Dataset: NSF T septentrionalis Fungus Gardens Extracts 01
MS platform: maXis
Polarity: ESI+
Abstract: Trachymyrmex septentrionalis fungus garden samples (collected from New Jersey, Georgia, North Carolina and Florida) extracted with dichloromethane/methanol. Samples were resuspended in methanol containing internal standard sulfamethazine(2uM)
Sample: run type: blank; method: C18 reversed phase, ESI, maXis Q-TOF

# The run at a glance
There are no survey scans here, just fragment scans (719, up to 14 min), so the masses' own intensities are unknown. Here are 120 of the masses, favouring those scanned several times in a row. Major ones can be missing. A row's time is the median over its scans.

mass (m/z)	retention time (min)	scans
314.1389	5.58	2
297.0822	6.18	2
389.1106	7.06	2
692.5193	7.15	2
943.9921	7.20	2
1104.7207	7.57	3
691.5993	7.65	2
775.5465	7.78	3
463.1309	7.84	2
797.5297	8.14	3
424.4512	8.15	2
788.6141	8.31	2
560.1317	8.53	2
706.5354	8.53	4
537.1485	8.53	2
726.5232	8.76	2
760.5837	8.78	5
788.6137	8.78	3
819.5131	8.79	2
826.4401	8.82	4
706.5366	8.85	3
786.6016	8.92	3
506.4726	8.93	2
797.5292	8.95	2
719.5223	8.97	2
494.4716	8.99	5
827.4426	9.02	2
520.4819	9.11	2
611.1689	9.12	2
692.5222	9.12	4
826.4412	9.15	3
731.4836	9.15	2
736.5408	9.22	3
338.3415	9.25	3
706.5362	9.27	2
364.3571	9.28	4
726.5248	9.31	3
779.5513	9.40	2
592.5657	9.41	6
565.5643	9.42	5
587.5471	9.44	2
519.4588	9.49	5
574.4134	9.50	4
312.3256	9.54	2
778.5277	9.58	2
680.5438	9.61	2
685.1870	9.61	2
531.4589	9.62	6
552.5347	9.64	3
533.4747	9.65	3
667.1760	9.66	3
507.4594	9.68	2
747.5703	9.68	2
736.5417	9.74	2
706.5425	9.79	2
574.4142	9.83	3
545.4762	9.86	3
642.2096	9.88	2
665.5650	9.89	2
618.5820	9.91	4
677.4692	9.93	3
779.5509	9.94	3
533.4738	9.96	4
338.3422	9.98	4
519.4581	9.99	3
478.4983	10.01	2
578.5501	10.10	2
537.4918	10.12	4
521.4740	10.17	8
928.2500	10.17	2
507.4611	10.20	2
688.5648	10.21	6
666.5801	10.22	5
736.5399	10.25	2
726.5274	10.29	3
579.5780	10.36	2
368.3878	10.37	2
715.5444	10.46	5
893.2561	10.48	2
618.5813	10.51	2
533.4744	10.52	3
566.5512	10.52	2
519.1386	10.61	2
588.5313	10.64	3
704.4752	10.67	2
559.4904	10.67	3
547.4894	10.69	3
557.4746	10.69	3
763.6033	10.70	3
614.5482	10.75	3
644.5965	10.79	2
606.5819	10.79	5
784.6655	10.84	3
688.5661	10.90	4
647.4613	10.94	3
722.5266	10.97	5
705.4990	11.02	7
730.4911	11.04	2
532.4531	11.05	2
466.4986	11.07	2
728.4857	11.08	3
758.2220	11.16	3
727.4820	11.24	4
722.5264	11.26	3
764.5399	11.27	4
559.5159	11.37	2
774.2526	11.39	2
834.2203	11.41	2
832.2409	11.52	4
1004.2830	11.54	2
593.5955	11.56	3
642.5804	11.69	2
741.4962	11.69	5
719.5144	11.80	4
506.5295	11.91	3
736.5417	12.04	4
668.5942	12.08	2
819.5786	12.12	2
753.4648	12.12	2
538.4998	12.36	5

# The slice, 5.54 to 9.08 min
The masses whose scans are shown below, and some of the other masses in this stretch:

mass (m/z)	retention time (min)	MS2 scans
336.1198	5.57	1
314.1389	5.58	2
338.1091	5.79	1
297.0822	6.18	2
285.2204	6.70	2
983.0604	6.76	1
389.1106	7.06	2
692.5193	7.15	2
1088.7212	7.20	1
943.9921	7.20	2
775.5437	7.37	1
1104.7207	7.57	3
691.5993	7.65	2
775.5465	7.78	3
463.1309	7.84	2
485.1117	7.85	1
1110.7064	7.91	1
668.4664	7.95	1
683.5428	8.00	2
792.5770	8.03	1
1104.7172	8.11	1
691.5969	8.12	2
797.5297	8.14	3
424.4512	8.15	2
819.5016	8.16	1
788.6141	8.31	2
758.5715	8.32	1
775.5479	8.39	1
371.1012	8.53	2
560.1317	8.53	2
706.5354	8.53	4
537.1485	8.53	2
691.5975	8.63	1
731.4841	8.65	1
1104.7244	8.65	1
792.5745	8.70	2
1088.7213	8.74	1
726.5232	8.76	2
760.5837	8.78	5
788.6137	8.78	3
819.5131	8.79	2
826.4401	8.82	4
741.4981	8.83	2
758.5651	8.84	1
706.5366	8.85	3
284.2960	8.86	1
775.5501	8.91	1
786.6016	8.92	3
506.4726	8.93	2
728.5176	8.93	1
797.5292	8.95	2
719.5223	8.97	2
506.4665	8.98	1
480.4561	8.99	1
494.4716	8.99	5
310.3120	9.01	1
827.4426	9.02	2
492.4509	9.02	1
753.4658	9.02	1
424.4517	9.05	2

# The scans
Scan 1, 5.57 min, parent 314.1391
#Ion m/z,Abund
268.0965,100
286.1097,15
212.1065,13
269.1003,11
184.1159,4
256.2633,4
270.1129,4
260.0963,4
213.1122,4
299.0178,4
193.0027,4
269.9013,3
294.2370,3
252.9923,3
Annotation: [M+H]+ of C18H19NO4, probably Coumarin 314, CCOC(=O)c1cc2cc3c4c(c2oc1=O)CCCN4CCC3. This scan alone may not settle the call. Confidence 0.81.
Fragment ions: 212.1065 C14H14NO+ (C4H6O3 lost); 268.0965 C16H14NO3+ (C2H6O lost); 270.1129 C16H16NO3+ (C2H4O lost)
Candidates for C18H19NO4 [M+H]+, with the chance of each: Coumarin 314, CCOC(=O)c1cc2cc3c4c(c2oc1=O)CCCN4CCC3: 81%; not listed: 19%

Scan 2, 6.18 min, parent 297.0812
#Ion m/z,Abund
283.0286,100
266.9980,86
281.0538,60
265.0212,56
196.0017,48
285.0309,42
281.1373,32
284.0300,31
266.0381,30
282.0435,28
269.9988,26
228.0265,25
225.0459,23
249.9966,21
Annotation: Reads as siloxane background ion. This scan alone may not settle the call. Confidence 0.93.

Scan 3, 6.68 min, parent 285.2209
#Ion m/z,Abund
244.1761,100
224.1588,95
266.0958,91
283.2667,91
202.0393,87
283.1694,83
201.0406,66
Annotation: Best ion formula, uncertain: C20H29O+. May be an in-source fragment.

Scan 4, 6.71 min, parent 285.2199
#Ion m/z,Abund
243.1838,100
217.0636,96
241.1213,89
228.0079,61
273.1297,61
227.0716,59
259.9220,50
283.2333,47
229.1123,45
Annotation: Best ion formula, uncertain: C20H29O+. May be an in-source fragment.

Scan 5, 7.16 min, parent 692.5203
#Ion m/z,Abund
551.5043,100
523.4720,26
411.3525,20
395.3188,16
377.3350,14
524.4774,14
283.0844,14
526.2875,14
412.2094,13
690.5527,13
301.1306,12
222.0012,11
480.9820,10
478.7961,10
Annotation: phosphatidylethanolamine; PE 32:0; C37H74NO8P; [M+H]+. Sum composition; the individual chains are not resolved.
Fragment ions: 412.2094 C17H35NO8P+; 523.4720 C33H63O4+ (C4H12NO4P lost); 551.5043 C35H67O4+ (C2H8NO4P lost)

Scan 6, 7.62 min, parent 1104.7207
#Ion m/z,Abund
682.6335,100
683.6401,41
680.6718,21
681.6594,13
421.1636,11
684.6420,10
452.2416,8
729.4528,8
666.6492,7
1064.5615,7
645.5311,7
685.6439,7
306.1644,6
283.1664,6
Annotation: Ion C54H107NO19P+, likely [M+H]+ of C54H106NO19P; structure open. This scan alone may not settle the call. Confidence 0.70.
Fragment ions: 283.1664 C12H28O5P+; 645.5311 C37H73O8+; 682.6335 C42H84NO5+; 729.4528 C35H70O13P+
Candidates for C54H106NO19P [M+H]+, with the chance of each: MIPC-D (C24), CCCCCCCCCCCCCCCCCCCCCC(O)C(O)C(=O)NC(COP(=O)(O)OC1C(O)C(O)C(O)C(O)C1OC1OC(CO)C(O)C(O)C1O)C(O)C(O)CCCCCCCCCCCCCC: 24%; not listed: 76%

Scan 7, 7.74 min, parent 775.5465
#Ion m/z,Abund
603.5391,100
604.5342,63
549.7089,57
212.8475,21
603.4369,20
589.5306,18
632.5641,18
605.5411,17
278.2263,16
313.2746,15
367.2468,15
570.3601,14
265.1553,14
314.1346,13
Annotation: Best ion formula, uncertain: C42H80O10P+.

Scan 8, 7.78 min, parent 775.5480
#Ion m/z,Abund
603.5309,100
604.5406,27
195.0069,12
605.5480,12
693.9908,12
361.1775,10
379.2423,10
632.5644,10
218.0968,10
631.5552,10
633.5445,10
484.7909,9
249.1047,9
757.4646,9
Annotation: The ion is C42H80O10P+.

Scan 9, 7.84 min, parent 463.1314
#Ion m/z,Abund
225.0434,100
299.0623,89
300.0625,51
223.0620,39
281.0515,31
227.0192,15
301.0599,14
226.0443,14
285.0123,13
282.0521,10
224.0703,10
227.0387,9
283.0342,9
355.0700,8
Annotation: No confident formula. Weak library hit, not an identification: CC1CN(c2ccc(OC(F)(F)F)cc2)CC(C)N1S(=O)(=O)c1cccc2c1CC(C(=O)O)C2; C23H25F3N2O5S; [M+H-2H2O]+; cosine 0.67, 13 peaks.

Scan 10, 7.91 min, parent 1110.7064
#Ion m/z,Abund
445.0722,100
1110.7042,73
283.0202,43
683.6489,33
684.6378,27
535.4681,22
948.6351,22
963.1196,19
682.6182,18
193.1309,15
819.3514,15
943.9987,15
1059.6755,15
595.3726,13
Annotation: Best ion formula, uncertain: C54H106NNaO18P+. This ion alone may not settle the call. Confidence 0.65.
Fragment ions: 683.6489 C43H88O3P+; 1110.7042 C54H106NNaO18P+ (precursor)

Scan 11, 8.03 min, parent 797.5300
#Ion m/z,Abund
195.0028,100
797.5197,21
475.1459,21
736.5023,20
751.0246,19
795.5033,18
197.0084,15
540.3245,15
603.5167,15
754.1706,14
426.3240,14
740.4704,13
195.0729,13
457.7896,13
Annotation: Best ion formula, uncertain: C42H79NaO10P+.

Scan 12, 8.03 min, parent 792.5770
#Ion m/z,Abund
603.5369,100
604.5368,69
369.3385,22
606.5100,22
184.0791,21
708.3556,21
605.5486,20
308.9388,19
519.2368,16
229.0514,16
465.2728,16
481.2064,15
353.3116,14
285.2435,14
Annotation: Precursor ion composition C42H83NO10P+; no structure assigned.
Fragment ions: 285.2435 C17H33O3+; 369.3385 C26H43N+•; 603.5369 C39H71O4+; 605.5486 C39H73O4+ (C3H10NO6P lost); 606.5100 C37H68NO5+

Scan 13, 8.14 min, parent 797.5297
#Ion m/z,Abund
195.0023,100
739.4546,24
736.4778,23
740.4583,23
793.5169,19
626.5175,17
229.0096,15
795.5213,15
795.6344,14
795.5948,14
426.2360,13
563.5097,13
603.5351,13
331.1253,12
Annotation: Best ion formula, uncertain: C42H79NaO10P+.
Fragment ions: 195.0023 C3H9NaO6P+; 603.5351 C39H71O4+ (C3H8NaO6P lost); 739.4546 C38H69NaO10P+ (C4H10 lost); 740.4583 C38H70NaO10P+•

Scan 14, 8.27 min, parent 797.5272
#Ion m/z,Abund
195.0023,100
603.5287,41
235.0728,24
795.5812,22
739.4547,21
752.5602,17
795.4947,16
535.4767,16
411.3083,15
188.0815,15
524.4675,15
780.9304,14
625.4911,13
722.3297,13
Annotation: Best ion formula, uncertain: C42H79NaO10P+.
Fragment ions: 188.0815 C10H13NaO2+•; 195.0023 C3H9NaO6P+; 625.4911 C35H71NaO5P+ (C7H8O5 lost); 739.4547 C38H69NaO10P+ (C4H10 lost)

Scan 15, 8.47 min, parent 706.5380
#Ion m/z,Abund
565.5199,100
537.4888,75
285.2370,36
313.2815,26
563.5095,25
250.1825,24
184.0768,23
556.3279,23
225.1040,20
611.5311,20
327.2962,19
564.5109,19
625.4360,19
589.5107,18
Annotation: The ion is C38H77NO8P+. This scan alone may not settle the call.

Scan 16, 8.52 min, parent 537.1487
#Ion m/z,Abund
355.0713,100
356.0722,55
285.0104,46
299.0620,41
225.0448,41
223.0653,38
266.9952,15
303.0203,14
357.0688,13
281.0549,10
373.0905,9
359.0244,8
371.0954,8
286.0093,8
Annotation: Reads as siloxane background ion. Confidence 0.95.

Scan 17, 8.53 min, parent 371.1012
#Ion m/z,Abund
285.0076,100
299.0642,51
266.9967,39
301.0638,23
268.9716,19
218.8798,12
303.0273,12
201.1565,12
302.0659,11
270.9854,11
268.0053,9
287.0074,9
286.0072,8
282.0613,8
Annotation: Reads as siloxane background ion. This scan alone may not settle the call. Confidence 0.93.

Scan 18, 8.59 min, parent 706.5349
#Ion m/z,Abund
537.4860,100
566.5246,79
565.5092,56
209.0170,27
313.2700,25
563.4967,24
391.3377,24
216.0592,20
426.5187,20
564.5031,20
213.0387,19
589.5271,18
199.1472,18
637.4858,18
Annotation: The ion is C38H77NO8P+. This scan alone may not settle the call.

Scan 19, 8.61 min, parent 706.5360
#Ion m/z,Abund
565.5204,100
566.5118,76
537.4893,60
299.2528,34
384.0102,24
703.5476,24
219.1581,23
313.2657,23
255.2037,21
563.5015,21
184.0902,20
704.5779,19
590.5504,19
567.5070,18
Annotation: phosphatidylethanolamine; PE 33:0; C38H76NO8P; [M+H]+.
Fragment ions: 219.1581 C11H23O4+; 563.5015 C36H67O4+; 565.5204 C36H69O4+ (C2H8NO4P lost); 566.5118 C35H68NO4+ (C3H9O4P lost)

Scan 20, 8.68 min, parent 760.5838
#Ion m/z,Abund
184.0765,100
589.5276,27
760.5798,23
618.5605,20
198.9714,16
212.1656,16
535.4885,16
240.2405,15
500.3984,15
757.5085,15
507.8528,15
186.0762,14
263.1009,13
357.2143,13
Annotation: Likely the lipid PC 34:1 (C42H82NO8P, [M+H]+).

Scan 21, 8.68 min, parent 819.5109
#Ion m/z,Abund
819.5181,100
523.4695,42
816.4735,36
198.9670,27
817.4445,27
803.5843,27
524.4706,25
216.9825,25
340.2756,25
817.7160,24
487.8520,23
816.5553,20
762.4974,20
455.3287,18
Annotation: Best ion formula, uncertain: C44H77NaO10P+. This ion alone may not settle the call.

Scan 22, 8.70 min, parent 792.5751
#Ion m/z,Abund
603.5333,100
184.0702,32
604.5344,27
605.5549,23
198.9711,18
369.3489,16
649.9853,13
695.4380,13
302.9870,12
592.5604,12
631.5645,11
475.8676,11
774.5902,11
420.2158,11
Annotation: phosphatidylglycerol (or its isomer BMP); PG 36:2; C42H79O10P; [M+NH4]+. Only the total of carbons and double bonds is known.
Fragment ions: 603.5333 C39H71O4+; 631.5645 C41H75O4+

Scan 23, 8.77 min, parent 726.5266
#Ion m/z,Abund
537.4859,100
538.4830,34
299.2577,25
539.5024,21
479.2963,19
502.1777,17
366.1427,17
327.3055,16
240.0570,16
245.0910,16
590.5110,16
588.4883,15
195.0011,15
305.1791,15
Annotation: Best ion formula, uncertain: C37H77NO10P+. Confidence 0.57.
Fragment ions: 299.2577 C18H35O3+; 327.3055 C24H39+; 537.4859 C34H65O4+; 538.4830 C33H64NO4+; 539.5024 C34H67O4+ (C3H10NO6P lost)

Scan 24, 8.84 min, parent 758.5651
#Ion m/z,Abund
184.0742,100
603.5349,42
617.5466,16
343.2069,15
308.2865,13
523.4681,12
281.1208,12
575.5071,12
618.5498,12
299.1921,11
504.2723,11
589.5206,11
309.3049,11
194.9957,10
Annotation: The ion is C42H81NO8P+. This scan alone may not settle the call.

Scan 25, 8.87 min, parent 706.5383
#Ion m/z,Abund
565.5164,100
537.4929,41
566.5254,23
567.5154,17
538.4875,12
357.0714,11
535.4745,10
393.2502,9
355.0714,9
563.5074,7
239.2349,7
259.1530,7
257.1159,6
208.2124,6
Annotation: Best ion formula, uncertain: C38H77NO8P+. Confidence 0.88. Class: Glycerophospholipids.
Fragment ions: 257.1159 C16H17O3+; 259.1530 C13H23O5+; 565.5164 C36H69O4+ (C2H8NO4P lost)

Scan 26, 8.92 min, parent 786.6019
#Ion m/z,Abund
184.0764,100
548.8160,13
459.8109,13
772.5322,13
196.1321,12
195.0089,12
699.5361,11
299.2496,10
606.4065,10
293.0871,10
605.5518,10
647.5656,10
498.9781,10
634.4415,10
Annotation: Best ion formula, uncertain: C44H85NO8P+. Confidence 0.74.
Fragment ions: 184.0764 C12H10NO+; 196.1321 C11H18NO2+; 605.5518 C39H73O4+ (C5H12NO4P lost); 634.4415 C33H65NO8P+ (C11H20 lost); 699.5361 C43H74NO4P+•

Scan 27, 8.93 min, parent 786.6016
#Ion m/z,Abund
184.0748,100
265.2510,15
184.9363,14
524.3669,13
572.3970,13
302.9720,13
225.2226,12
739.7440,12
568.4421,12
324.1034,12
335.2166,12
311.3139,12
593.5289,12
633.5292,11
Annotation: Best ion formula, uncertain: C44H85NO8P+.

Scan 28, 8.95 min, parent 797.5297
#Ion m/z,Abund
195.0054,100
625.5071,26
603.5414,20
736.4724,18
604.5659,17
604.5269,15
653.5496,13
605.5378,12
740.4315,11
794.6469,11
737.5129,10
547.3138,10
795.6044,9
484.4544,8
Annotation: Ion C42H79NaO10P+, likely [M+Na]+ of C42H79O10P; structure open. Confidence 0.74. Class: Glycerophospholipids.
Fragment ions: 737.5129 C42H74O8P+

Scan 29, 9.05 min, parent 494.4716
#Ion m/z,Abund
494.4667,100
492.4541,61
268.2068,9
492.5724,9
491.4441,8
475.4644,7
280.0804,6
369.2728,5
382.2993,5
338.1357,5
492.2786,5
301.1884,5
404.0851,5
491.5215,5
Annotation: Candidate ion formulas, none certain: C35H60N+ 0.23. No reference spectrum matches.

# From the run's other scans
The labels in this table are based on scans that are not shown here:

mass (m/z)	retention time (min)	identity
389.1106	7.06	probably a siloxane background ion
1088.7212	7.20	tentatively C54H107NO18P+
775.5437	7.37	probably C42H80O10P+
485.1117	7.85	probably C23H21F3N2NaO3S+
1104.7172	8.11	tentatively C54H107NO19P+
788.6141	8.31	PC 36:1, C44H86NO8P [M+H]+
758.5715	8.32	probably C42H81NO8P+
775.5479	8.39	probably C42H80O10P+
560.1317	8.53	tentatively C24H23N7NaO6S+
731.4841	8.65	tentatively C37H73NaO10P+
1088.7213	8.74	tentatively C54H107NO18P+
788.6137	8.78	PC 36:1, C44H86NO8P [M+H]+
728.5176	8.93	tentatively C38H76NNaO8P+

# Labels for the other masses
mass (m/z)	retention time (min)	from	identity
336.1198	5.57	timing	probably [M+Na]+ of the molecule that gives 314.1389 (likely Coumarin 314), usually a lab contaminant
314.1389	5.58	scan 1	likely Coumarin 314, C18H19NO4 [M+H]+, usually a lab contaminant
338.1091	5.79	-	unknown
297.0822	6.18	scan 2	probably a siloxane background ion
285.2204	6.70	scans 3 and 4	tentatively C20H29O+
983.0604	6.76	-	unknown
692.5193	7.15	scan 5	PE 32:0, C37H74NO8P [M+H]+
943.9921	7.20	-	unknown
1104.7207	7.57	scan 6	probably C54H106NO19P [M+H]+
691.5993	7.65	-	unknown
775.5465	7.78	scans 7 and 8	tentatively C42H80O10P+
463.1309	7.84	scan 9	unknown
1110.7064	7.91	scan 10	tentatively C54H106NNaO18P+
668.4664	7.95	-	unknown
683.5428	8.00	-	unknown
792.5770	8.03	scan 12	C42H83NO10P+
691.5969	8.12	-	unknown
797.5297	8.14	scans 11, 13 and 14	tentatively C42H79NaO10P+
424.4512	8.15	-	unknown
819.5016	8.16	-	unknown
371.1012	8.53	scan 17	probably a siloxane background ion
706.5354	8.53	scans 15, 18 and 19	PE 33:0, C38H76NO8P [M+H]+
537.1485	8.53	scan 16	probably a siloxane background ion
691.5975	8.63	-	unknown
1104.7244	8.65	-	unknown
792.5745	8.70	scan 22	PG 36:2 or its isomer BMP, C42H79O10P [M+NH4]+
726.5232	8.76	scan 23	tentatively C37H77NO10P+
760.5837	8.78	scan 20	likely PC 34:1, C42H82NO8P [M+H]+
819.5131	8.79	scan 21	tentatively C44H77NaO10P+
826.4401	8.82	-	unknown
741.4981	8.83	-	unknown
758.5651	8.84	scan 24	probably C42H81NO8P+
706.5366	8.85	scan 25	tentatively C38H77NO8P+
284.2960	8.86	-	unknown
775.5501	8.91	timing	probably [M+H]+ of the molecule that gives 797.5292 (C42H79O10P)
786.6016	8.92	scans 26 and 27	tentatively C44H85NO8P+
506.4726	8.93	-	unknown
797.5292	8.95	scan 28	probably C42H79O10P [M+Na]+
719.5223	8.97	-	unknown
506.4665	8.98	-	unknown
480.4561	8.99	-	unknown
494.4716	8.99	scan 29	unknown
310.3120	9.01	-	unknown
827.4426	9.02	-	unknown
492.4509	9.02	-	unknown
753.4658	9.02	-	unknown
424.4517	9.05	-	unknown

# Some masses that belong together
- At 5.58 min, 2 masses probably come from one molecule, likely Coumarin 314 (C18H19NO4), usually a lab contaminant: 314.1389 [M+H]+ and 336.1198 [M+Na]+.
- At 8.95 min, 2 masses probably come from one molecule, C42H79O10P: 797.5292 [M+Na]+ and 775.5501 [M+H]+.